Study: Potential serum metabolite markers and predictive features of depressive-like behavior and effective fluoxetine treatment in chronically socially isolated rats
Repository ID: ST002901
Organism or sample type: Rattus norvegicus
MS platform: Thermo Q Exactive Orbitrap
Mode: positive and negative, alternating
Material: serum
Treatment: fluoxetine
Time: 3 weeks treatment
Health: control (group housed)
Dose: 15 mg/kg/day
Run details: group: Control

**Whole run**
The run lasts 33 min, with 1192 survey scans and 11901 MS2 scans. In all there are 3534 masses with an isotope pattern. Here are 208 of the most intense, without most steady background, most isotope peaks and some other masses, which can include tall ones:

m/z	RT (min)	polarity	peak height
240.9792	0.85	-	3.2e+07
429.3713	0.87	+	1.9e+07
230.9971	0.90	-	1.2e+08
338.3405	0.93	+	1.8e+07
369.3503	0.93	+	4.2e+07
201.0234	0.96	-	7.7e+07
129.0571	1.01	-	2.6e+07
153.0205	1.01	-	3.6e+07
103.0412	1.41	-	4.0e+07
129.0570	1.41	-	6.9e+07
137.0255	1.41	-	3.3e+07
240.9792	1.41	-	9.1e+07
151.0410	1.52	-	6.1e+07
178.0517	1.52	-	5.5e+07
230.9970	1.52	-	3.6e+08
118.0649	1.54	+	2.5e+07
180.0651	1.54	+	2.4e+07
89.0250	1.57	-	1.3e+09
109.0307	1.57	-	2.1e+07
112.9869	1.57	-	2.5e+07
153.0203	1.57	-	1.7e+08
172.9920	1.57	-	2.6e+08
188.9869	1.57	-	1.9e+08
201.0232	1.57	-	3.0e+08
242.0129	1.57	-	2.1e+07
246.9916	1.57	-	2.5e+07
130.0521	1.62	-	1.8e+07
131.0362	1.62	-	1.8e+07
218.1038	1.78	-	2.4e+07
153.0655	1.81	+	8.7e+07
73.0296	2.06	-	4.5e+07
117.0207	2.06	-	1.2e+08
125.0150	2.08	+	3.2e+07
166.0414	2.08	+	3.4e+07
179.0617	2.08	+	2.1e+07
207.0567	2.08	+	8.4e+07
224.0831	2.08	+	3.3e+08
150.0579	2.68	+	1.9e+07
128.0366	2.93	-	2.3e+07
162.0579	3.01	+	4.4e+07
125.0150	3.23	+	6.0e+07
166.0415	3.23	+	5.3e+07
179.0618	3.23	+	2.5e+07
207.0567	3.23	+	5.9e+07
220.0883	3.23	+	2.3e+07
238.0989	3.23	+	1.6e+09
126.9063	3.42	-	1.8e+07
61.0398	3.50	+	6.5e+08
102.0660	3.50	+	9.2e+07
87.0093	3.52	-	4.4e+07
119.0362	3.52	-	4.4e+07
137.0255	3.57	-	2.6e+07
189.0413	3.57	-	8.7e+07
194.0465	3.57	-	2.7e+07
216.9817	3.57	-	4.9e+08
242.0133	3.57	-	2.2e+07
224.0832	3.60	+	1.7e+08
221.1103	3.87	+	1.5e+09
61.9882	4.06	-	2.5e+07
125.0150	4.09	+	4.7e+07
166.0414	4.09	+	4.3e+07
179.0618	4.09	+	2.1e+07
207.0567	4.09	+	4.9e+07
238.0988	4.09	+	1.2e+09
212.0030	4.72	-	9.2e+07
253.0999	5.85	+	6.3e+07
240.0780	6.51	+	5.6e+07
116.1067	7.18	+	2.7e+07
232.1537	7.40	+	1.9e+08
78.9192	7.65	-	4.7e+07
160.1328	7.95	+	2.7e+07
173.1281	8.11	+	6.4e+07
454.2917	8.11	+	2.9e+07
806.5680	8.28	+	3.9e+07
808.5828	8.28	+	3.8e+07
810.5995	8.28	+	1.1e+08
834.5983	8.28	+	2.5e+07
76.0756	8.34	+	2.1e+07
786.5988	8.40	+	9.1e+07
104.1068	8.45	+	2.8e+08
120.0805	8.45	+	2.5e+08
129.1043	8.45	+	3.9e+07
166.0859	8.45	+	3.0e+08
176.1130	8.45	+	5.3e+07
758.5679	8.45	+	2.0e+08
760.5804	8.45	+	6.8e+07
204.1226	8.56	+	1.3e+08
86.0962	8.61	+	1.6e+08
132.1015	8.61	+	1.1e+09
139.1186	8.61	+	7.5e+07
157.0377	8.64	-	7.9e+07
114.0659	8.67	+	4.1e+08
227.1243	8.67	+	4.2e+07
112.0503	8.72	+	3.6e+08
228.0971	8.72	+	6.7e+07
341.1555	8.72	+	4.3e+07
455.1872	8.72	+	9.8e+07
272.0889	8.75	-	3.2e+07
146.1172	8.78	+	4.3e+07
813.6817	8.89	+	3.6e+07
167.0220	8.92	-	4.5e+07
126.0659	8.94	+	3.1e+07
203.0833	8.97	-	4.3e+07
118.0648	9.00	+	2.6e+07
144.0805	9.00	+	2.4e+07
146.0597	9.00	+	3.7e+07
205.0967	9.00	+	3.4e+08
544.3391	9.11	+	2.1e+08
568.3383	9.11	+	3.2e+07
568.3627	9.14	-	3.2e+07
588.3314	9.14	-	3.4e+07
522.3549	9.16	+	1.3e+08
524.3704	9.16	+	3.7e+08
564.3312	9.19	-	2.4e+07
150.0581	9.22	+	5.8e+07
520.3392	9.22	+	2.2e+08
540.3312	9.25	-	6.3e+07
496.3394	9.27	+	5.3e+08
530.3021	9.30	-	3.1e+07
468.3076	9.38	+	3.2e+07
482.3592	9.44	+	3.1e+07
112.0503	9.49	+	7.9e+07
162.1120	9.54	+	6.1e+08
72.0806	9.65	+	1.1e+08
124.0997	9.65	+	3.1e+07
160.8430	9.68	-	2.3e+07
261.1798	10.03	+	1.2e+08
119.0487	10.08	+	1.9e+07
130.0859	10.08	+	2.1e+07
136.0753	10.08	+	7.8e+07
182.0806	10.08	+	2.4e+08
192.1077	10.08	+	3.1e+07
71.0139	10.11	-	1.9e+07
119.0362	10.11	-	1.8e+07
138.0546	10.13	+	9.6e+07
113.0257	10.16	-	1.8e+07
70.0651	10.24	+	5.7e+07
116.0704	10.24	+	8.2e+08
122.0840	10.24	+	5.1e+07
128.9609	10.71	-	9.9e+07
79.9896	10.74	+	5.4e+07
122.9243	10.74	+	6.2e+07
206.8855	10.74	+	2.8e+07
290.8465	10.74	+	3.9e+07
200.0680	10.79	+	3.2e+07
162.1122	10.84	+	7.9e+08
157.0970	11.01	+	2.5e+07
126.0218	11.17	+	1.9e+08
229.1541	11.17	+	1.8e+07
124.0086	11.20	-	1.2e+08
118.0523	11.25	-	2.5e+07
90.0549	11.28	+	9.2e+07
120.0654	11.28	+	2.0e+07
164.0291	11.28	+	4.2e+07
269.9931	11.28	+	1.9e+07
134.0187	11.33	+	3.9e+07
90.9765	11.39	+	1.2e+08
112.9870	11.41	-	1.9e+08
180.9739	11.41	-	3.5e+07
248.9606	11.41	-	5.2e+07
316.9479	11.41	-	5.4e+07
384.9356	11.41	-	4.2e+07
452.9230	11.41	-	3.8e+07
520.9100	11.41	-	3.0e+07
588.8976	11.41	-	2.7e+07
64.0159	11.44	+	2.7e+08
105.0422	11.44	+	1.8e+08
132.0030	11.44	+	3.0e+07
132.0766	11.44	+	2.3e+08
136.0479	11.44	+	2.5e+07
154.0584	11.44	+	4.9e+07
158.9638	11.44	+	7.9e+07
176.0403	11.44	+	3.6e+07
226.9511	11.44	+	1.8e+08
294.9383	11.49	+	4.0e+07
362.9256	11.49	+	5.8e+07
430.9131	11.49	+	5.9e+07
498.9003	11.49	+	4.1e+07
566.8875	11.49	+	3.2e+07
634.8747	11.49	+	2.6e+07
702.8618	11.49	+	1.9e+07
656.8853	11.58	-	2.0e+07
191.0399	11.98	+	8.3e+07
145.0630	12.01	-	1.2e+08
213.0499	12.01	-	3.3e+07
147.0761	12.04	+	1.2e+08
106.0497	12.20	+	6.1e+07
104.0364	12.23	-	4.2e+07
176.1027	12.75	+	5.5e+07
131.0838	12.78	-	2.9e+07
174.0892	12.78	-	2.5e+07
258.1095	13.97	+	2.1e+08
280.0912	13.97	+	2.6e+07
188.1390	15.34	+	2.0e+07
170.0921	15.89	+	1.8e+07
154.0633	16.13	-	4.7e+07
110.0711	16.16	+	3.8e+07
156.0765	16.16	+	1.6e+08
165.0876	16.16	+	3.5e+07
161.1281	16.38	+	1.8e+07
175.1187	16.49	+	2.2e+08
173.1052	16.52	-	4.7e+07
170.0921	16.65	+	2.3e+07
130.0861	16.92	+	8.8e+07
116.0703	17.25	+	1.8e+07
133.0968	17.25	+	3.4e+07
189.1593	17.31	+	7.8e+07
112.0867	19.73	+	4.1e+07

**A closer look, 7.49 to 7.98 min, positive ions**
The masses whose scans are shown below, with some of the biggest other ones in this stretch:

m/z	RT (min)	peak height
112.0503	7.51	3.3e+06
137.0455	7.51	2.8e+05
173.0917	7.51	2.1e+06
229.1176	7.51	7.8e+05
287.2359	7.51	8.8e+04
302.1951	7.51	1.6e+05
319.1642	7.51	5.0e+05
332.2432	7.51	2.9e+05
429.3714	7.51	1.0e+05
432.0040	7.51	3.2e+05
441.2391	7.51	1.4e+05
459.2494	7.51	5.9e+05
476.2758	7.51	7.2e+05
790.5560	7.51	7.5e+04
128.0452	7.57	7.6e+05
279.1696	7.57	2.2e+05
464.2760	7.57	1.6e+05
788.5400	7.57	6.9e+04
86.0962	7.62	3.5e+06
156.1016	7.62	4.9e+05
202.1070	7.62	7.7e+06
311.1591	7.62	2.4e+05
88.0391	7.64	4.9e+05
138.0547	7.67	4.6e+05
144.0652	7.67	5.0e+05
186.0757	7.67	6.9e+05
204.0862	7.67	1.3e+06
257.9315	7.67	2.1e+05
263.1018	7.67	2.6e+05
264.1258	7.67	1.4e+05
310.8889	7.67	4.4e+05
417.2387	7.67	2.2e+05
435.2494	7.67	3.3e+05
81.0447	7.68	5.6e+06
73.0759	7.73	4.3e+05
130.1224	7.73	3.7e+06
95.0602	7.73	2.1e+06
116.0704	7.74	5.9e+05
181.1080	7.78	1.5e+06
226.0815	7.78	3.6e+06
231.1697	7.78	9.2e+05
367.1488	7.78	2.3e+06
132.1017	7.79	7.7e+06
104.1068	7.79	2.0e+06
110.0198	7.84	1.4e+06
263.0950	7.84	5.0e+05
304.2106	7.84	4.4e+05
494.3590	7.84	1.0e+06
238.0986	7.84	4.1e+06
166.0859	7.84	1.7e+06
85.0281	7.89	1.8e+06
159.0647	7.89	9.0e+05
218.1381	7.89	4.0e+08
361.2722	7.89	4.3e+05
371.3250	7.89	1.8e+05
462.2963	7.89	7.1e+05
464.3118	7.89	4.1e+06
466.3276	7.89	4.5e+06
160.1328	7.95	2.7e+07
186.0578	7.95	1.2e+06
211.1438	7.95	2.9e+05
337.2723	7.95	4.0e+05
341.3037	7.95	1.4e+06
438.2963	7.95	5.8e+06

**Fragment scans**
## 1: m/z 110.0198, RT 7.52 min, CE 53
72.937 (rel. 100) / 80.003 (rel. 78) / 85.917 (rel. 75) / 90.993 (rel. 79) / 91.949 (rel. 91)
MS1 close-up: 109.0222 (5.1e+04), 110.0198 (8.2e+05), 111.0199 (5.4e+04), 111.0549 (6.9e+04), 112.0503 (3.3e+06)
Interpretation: Reads as inorganic or metal-containing ion.

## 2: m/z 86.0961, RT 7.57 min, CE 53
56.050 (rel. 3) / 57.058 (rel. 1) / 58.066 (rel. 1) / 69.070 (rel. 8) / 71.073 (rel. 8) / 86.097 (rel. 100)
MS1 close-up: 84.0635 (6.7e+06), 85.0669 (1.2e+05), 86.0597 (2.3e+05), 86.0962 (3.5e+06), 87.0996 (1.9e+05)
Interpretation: Ion formula C5H12N+; adduct and structure open.
Peak assignments:
  86.097 C5H12N+ precursor
  69.070 C5H9+ (loss of NH3)
  58.066 C3H8N+ (loss of C2H4)
  56.050 C3H6N+ (loss of C2H6)

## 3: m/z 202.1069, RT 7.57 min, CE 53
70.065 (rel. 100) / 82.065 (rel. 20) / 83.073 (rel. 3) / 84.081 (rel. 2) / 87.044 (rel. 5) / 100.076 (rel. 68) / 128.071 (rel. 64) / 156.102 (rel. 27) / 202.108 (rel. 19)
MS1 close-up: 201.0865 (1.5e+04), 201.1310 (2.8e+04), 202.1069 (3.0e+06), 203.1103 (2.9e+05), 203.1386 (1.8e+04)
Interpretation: Ion formula C9H16NO4+; adduct and structure open. Likely class: Carboxylic acids and derivatives.
Peak assignments:
  202.108 C9H16NO4+ precursor
  156.102 C8H14NO2+ (loss of CH2O2)
  128.071 C6H10NO2+ (loss of C3H6O2)
  100.076 C5H10NO+
  87.044 C4H7O2+
  82.065 C5H8N+
  70.065 C4H8N+

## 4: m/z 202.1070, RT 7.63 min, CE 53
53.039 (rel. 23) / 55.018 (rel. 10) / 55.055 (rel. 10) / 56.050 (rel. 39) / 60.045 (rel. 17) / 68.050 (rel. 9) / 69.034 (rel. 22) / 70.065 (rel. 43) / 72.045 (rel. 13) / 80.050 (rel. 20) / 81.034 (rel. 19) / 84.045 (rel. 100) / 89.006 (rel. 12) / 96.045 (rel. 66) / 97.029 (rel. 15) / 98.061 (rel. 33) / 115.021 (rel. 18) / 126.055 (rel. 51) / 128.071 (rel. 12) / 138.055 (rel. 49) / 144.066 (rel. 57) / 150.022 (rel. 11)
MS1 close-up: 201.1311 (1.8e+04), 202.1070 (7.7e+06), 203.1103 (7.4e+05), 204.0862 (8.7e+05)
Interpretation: Ion formula C9H16NO4+; adduct and structure open.
Peak assignments:
  144.066 C6H10NO3+ (loss of C3H6O)
  138.055 C7H8NO2+
  128.071 C6H10NO2+ (loss of C3H6O2)
  126.055 C6H8NO2+ (loss of C3H8O2)
  98.061 C5H8NO+
  97.029 C5H5O2+
  96.045 C5H6NO+
  84.045 C4H6NO+
  81.034 C5H5O+
  80.050 C5H6N+
  72.045 C3H6NO+
  70.065 C4H8N+
  69.034 C4H5O+
  68.050 C4H6N+
  60.045 C2H6NO+
  56.050 C3H6N+
  55.055 C4H7+
  55.018 C3H3O+
  53.039 C4H5+

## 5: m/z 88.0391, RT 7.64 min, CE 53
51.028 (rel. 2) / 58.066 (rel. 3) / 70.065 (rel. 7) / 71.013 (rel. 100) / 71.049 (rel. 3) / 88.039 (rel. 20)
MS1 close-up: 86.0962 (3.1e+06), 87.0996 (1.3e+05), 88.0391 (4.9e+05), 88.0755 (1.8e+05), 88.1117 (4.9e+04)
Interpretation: Ion formula C3H6NO2+; adduct and structure open.
Peak assignments:
  88.039 C3H6NO2+ precursor
  71.013 C3H3O2+ (loss of NH3)

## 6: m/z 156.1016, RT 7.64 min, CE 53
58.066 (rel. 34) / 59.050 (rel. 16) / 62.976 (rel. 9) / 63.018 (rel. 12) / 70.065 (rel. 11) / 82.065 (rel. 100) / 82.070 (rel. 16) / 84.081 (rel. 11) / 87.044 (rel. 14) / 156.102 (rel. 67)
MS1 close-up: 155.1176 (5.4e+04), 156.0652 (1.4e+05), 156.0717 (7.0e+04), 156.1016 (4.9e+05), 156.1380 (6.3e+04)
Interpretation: Appears at about the same time as scan 3, whose fragments include this mass, so it may be a piece broken off in the ion source. Going by this scan only: Ion formula C8H14NO2+; adduct and structure open. May be an in-source fragment.
Peak assignments:
  156.102 C8H14NO2+ precursor
  87.044 C4H7O2+ (loss of C4H7N)
  84.081 C5H10N+ (loss of C3H4O2)
  82.065 C5H8N+ (loss of C3H6O2)
  70.065 C4H8N+ (loss of C4H6O2)
  59.050 C3H7O+ (loss of C5H7NO)
  58.066 C3H8N+ (loss of C5H6O2)

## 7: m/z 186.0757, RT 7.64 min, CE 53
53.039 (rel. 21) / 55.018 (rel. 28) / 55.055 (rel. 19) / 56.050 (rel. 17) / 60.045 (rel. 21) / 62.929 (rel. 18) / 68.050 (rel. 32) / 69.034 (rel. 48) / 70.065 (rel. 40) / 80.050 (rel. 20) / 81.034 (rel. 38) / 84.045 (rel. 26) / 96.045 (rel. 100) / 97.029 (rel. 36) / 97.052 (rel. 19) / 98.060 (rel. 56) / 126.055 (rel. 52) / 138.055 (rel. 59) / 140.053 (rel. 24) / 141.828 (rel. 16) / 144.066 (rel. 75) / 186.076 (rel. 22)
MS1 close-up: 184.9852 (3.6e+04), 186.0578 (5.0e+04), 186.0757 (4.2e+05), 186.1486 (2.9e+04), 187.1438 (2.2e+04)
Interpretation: Ion formula C8H12NO4+; adduct and structure open.
Peak assignments:
  186.076 C8H12NO4+ precursor
  144.066 C6H10NO3+ (loss of C2H2O)
  138.055 C7H8NO2+ (loss of CH4O2)
  126.055 C6H8NO2+ (loss of C2H4O2)
  98.060 C5H8NO+ (loss of C3H4O3)
  97.029 C5H5O2+ (loss of C3H7NO2)
  96.045 C5H6NO+ (loss of C3H6O3)
  84.045 C4H6NO+
  81.034 C5H5O+
  80.050 C5H6N+
  70.065 C4H8N+
  69.034 C4H5O+
  68.050 C4H6N+
  60.045 C2H6NO+
  56.050 C3H6N+
  55.055 C4H7+
  55.018 C3H3O+
  53.039 C4H5+

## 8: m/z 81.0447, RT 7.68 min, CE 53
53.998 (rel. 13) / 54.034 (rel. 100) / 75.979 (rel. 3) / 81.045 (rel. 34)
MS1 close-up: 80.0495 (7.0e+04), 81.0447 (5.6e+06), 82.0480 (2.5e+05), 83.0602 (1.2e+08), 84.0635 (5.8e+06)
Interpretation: Ion formula C4H5N2+; adduct and structure open. May be an in-source fragment.
Peak assignments:
  81.045 C4H5N2+ precursor
  54.034 C3H4N+ (loss of HCN)

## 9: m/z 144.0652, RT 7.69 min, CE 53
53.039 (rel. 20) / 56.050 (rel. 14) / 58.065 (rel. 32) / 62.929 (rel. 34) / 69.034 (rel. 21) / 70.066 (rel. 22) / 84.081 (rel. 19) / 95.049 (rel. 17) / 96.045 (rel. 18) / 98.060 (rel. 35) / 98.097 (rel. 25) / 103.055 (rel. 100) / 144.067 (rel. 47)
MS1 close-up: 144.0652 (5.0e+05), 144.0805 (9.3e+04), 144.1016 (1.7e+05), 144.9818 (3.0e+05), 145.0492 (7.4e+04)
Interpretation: Tentative composition C6H10NO3+.
Peak assignments:
  144.067 C6H10NO3+ precursor
  98.060 C5H8NO+ (loss of CH2O2)
  96.045 C5H6NO+ (loss of CH4O2)
  70.066 C4H8N+ (loss of C2H2O3)
  69.034 C4H5O+ (loss of C2H5NO2)
  58.065 C3H8N+ (loss of C3H2O3)
  56.050 C3H6N+ (loss of C3H4O3)
  53.039 C4H5+ (loss of C2H5NO3)

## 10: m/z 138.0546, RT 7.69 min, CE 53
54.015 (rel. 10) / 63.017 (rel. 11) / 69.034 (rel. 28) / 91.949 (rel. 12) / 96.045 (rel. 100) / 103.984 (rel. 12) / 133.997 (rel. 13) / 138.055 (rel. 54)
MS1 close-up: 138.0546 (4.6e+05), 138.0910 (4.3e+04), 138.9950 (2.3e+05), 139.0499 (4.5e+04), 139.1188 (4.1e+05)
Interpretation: Comes out with scan 4, which has this ion among its fragments, so it may be a piece broken off in the ion source. From this scan alone: Ion formula C7H8NO2+; adduct and structure open.
Peak assignments:
  138.055 C7H8NO2+ precursor
  96.045 C5H6NO+ (loss of C2H2O)
  69.034 C4H5O+ (loss of C3H3NO)

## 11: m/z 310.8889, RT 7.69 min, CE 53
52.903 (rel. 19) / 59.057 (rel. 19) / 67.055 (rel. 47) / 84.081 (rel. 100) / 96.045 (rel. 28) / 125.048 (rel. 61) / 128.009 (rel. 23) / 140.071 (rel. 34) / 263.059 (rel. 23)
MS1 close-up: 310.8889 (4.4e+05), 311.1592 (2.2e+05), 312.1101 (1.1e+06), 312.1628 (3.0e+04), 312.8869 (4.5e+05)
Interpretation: Unknown.

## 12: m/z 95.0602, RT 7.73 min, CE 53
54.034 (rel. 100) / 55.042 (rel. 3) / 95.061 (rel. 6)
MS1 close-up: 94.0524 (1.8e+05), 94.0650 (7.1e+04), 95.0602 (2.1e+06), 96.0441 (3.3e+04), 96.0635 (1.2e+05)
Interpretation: Ion formula C5H7N2+; adduct and structure open.
Peak assignments:
  95.061 C5H7N2+ precursor
  54.034 C3H4N+ (loss of C2H3N)

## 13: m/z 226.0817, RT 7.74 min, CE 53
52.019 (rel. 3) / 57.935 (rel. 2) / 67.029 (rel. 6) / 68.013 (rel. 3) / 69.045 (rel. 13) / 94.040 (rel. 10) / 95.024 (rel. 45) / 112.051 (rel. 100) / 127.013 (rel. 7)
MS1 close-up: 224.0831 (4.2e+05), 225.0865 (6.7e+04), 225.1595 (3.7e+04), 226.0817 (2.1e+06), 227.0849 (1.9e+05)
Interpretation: Ion formula C9H12N3O4+; adduct and structure open. Likely class: Diazines.
Peak assignments:
  112.051 C4H6N3O+
  95.024 C4H3N2O+
  94.040 C4H4N3+
  69.045 C3H5N2+
  67.029 C3H3N2+

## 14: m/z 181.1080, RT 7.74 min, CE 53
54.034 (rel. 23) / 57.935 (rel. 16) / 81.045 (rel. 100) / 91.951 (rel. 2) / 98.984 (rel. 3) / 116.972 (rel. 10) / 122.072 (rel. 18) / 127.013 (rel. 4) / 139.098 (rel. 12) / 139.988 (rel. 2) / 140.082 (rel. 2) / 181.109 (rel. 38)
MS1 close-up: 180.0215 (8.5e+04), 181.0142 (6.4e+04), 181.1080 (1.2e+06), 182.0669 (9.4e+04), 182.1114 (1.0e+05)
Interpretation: Ion formula C8H13N4O+; adduct and structure open. Likely class: Diazines.
Peak assignments:
  181.109 C8H13N4O+ precursor
  139.098 C6H11N4+ (loss of C2H2O)
  122.072 C6H8N3+ (loss of C2H5NO)
  81.045 C4H5N2+
  54.034 C3H4N+

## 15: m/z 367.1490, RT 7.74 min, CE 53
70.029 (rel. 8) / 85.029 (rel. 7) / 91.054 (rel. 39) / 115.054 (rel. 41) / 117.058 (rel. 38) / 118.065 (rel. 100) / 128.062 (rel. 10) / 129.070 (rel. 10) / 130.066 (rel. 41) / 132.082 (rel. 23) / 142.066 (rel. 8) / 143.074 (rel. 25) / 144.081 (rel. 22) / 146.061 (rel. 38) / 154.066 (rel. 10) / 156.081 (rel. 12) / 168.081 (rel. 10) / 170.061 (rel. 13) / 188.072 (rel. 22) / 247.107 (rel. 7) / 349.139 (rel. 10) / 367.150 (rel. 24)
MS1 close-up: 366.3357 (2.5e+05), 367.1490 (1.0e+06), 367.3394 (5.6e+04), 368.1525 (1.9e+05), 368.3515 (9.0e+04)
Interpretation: [M+H]+ of C17H22N2O7; a weak lead is 1-beta-D-Glucopyranosyl-L-tryptophan, NC(Cc1cn(C2OC(CO)C(O)C(O)C2O)c2ccccc12)C(=O)O or something close to it.
Peak assignments:
  367.150 C17H23N2O7+ precursor
  188.072 C11H10NO2+
  170.061 C11H8NO+
  168.081 C12H10N+
  156.081 C11H10N+
  154.066 C11H8N+
  146.061 C9H8NO+
  144.081 C10H10N+
  143.074 C10H9N+•
  142.066 C10H8N+
  132.082 C9H10N+
  130.066 C9H8N+
  129.070 C10H9+
  118.065 C8H8N+
  117.058 C8H7N+•
  115.054 C9H7+
  91.054 C7H7+
  85.029 C4H5O2+
  70.029 C3H4NO+
Chance of each structure for C17H22N2O7 [M+H]+:
  19% 1-beta-D-Glucopyranosyl-L-tryptophan, NC(Cc1cn(C2OC(CO)C(O)C(O)C2O)c2ccccc12)C(=O)O
  7% Tryptophan 2-C-mannoside, NC(Cc1c(C2OC(CO)C(O)C(O)C2O)[nH]c2ccccc12)C(=O)O
  3% NC(Cc1c[nH]c2ccccc12)C(=O)OC1C(O)OC(CO)C(O)C1O
  71% other

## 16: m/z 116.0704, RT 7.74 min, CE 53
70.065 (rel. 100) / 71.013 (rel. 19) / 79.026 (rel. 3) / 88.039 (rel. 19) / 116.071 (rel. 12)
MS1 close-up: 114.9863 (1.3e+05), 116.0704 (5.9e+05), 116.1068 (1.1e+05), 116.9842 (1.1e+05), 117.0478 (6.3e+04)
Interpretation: Likely formula C5H9NO2 ([M+H]+, ion C5H10NO2+). Likely class: Carboxylic acids and derivatives.
Peak assignments:
  116.071 C5H10NO2+ precursor
  88.039 C3H6NO2+ (loss of C2H4)
  71.013 C3H3O2+ (loss of C2H7N)
  70.065 C4H8N+ (loss of CH2O2)
Chance of each structure for C5H9NO2 [M+H]+:
  41% Proline, O=C(O)C1CCCN1
  59% other

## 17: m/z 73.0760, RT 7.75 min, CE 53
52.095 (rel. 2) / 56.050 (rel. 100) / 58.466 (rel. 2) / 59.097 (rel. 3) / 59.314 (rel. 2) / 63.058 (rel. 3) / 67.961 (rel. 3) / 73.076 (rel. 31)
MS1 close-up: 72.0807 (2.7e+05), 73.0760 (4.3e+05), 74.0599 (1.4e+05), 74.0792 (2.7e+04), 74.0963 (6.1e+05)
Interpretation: Ion formula C3H9N2+; adduct and structure open.
Peak assignments:
  73.076 C3H9N2+ precursor
  56.050 C3H6N+ (loss of NH3)
Chance of each structure for C3H8N2 [M+H]+:
  12% 1-methylaziridin-2-amine, CN1CC1N
  7% Pyrazolidine, C1CNNC1
  6% imidazolidine, C1CNCN1
  75% other

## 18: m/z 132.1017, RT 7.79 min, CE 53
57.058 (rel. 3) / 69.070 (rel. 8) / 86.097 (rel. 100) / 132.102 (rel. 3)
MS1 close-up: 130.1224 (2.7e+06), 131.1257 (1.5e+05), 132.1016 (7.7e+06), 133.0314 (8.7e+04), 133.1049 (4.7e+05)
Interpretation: Level 3: C6H13NO2 | [M+H]+ | Leucine or isomer | CC(C)CC(N)C(=O)O. Class: Carboxylic acids and derivatives.
Peak assignments:
  132.102 C6H14NO2+ precursor
  86.097 C5H12N+ (loss of CH2O2)
  69.070 C5H9+ (loss of CH5NO2)

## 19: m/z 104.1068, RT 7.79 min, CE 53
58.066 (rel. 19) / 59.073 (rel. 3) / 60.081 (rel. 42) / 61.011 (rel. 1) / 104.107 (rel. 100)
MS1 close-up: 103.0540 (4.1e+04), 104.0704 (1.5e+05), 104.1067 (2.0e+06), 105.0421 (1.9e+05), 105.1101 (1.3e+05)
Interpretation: Ion formula C5H14NO+; adduct and structure open. Likely class: Organonitrogen compounds.
Peak assignments:
  104.107 C5H14NO+ precursor
  60.081 C3H10N+ (loss of C2H4O)
  58.066 C3H8N+ (loss of C2H6O)

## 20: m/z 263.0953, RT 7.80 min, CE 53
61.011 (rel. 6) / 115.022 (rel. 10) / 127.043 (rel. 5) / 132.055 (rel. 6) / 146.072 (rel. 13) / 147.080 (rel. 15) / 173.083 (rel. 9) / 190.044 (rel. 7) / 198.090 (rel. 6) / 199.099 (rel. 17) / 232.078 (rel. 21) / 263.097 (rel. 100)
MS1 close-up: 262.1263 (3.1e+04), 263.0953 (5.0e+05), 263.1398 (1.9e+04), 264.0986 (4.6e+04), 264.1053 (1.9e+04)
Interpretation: Best structure, with high confidence: Thiochrome, CC1=C(CCO)SC2=Nc3nc(C)ncc3CN21 (C12H14N4OS, [M+H]+). Likely class: Diazines.
Peak assignments:
  263.097 C12H15N4OS+ precursor
  232.078 C11H12N4S+•
  199.099 C11H11N4+ (loss of CH4OS)
  198.090 C11H10N4+•
  190.044 C9H8N3S+ (loss of C3H7NO)
  173.083 C9H9N4+ (loss of C3H6OS)
  147.080 C8H9N3+•
  146.072 C8H8N3+
  132.055 C7H6N3+
  127.043 C9H5N+•
  115.022 C5H7OS+
  61.011 C2H5S+
Chance of each structure for C12H14N4OS [M+H]+:
  100% Thiochrome, CC1=C(CCO)SC2=Nc3nc(C)ncc3CN21
  0% other

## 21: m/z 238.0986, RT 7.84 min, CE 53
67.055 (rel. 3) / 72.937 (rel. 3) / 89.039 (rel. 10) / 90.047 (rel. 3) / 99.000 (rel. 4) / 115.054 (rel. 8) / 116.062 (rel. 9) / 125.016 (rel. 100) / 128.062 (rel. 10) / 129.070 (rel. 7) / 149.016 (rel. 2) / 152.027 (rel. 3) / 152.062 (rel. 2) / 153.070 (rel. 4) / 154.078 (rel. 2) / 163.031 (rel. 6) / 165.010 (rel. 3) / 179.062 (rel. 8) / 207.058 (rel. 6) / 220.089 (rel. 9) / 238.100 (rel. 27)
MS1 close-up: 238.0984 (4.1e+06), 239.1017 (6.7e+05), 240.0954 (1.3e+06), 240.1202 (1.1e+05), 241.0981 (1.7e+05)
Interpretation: Neutral formula C13H16ClNO ([M+H]+); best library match Ketamine, SMILES CNC1(c2ccccc2Cl)CCCCC1=O.
Peak assignments:
  238.100 C13H17ClNO+ precursor
  165.010 C9H6ClO+ (loss of C4H11N)
  163.031 C10H8Cl+ (loss of C3H9NO)
  152.027 C8H7ClN+ (loss of C5H10O)
  149.016 C9H6Cl+ (loss of C4H11NO)
  129.070 C10H9+
  125.016 C7H6Cl+ chlorobenzyl
  115.054 C9H7+
  99.000 C5H4Cl+
  89.039 C7H5+
  67.055 C5H7+

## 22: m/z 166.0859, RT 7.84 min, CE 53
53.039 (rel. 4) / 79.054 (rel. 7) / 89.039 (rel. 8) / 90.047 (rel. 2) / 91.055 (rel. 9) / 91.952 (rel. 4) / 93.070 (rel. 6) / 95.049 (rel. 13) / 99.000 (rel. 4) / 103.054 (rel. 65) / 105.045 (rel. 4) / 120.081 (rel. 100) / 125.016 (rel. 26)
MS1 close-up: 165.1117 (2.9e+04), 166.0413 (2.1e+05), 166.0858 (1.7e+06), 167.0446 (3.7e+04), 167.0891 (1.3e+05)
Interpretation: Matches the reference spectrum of Phenylalanine. Formula C9H11NO2, ion [M+H]+, structure NC(Cc1ccccc1)C(=O)O.
Peak assignments:
  120.081 C8H10N+ phenylalanine immonium
  103.054 C8H7+ (loss of CH5NO2)
  95.049 C6H7O+ (loss of C3H5NO)
  93.070 C7H9+ (*Cc1ccccc1)
  91.055 C7H7+ benzyl/tropylium
  79.054 C6H7+ (*c1ccccc1)
  53.039 C4H5+

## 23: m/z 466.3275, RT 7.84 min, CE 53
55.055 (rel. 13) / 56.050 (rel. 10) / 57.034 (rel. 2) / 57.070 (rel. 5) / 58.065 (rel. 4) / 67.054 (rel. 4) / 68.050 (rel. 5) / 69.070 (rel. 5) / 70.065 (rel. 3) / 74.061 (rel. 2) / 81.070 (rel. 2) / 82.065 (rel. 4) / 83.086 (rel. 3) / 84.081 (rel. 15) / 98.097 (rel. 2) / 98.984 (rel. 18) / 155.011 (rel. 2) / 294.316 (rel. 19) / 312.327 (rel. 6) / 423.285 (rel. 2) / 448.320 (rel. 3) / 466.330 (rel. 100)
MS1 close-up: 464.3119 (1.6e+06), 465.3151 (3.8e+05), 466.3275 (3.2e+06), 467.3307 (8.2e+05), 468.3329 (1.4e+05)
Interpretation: Probably LPE O-18:1, C23H48NO6P, as [M+H]+.
Peak assignments:
  466.330 C23H49NO6P+ precursor
  448.320 C23H47NO5P+ (loss of H2O)
  312.327 C20H42NO+
  294.316 C20H40N+
  155.011 C3H8O5P+
  98.984 H4O4P+
  98.097 C6H12N+
  84.081 C5H10N+
  83.086 C6H11+
  82.065 C5H8N+
  81.070 C6H9+
  74.061 C3H8NO+
  70.065 C4H8N+
  69.070 C5H9+
  68.050 C4H6N+
  67.054 C5H7+
  58.065 C3H8N+
  57.070 C4H9+
  57.034 C3H5O+
  56.050 C3H6N+
  55.055 C4H7+

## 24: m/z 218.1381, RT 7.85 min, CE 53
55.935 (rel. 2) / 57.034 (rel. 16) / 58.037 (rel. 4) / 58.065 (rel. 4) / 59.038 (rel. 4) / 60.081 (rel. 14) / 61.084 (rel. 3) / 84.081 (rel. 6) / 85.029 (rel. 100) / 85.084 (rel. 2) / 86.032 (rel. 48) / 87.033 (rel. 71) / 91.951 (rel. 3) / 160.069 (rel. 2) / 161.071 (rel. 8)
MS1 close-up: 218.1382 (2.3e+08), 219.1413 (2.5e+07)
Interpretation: Ion formula C10H20NO4+; adduct and structure open. Likely class: Fatty Acyls.
Peak assignments:
  85.029 C4H5O2+
  84.081 C5H10N+
  60.081 C3H10N+
  58.065 C3H8N+
  57.034 C3H5O+

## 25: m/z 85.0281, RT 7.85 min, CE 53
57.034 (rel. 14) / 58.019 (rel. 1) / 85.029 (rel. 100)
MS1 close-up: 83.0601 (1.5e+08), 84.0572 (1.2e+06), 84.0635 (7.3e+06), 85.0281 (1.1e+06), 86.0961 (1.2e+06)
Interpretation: Elutes with scan 24, whose fragments include this mass, so it may be a piece broken off in the ion source. From this scan alone: Ion formula C4H5O2+; adduct and structure open. May be an in-source fragment.
Peak assignments:
  85.029 C4H5O2+ precursor
  57.034 C3H5O+ (loss of CO)

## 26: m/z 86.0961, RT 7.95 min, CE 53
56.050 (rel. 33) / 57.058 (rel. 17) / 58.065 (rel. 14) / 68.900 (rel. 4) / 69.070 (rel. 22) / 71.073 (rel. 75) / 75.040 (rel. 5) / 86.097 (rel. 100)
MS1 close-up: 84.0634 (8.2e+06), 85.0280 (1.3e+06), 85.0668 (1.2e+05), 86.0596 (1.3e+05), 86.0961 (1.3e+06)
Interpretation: Ion formula C5H12N+; adduct and structure open. May be an in-source fragment.
Peak assignments:
  86.097 C5H12N+ precursor
  69.070 C5H9+ (loss of NH3)
  58.065 C3H8N+ (loss of C2H4)
  56.050 C3H6N+ (loss of C2H6)

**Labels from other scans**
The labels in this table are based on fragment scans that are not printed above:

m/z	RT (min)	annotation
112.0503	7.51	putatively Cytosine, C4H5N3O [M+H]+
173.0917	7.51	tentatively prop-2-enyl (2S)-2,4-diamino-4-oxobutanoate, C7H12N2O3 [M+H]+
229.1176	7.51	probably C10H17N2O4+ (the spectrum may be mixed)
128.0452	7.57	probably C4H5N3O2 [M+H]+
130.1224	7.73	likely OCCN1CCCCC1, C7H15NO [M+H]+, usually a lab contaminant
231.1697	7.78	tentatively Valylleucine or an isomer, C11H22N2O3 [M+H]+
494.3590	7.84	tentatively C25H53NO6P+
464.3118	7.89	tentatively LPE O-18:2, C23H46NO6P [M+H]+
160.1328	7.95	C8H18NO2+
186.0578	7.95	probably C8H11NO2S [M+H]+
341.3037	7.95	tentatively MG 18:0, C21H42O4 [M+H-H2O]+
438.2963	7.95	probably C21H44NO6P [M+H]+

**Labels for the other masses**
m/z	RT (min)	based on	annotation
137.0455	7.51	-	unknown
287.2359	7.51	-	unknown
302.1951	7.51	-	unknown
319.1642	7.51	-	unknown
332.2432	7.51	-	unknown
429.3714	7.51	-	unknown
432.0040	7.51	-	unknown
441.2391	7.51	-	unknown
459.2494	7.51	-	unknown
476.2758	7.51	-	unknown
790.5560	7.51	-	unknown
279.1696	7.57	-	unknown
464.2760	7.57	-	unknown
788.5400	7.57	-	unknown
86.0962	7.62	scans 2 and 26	C5H12N+
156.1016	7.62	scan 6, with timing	C8H14NO2+, probably an in-source fragment of the molecule that gives 202.1070 (C9H16NO4+)
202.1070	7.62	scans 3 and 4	C9H16NO4+
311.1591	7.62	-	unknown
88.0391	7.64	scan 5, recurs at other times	C3H6NO2+ (perhaps background, or a peak's tail)
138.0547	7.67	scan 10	C7H8NO2+
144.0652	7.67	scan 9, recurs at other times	tentatively C6H10NO3+ (perhaps background, or a peak's tail)
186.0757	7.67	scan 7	C8H12NO4+
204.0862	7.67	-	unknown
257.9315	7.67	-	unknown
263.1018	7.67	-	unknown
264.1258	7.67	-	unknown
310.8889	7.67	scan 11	unknown
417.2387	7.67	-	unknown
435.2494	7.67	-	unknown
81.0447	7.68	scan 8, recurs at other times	C4H5N2+ (perhaps background, or a peak's tail)
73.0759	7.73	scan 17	C3H9N2+
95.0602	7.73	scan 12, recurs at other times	C5H7N2+ (perhaps background, or a peak's tail)
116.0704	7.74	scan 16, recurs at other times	probably C5H9NO2 [M+H]+ (perhaps background, or a peak's tail)
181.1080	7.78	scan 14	C8H13N4O+
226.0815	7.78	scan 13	C9H12N3O4+
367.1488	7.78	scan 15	tentatively 1-beta-D-Glucopyranosyl-L-tryptophan or an isomer, C17H22N2O7 [M+H]+
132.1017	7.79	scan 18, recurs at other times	tentatively Leucine or an isomer, C6H13NO2 [M+H]+ (perhaps background, or a peak's tail)
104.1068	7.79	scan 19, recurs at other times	C5H14NO+ (perhaps background, or a peak's tail)
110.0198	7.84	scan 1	probably an inorganic or metal-containing ion
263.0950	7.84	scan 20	Thiochrome, C12H14N4OS [M+H]+
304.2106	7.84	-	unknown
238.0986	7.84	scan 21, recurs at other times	putatively Ketamine, C13H16ClNO [M+H]+ (perhaps background, or a peak's tail)
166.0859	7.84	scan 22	putatively Phenylalanine, C9H11NO2 [M+H]+
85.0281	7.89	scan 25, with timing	C4H5O2+, probably an in-source fragment of the molecule that gives 218.1381 (C10H20NO4+)
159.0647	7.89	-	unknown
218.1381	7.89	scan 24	C10H20NO4+
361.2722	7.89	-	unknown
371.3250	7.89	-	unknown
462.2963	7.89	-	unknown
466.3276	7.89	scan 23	likely LPE O-18:1, C23H48NO6P [M+H]+
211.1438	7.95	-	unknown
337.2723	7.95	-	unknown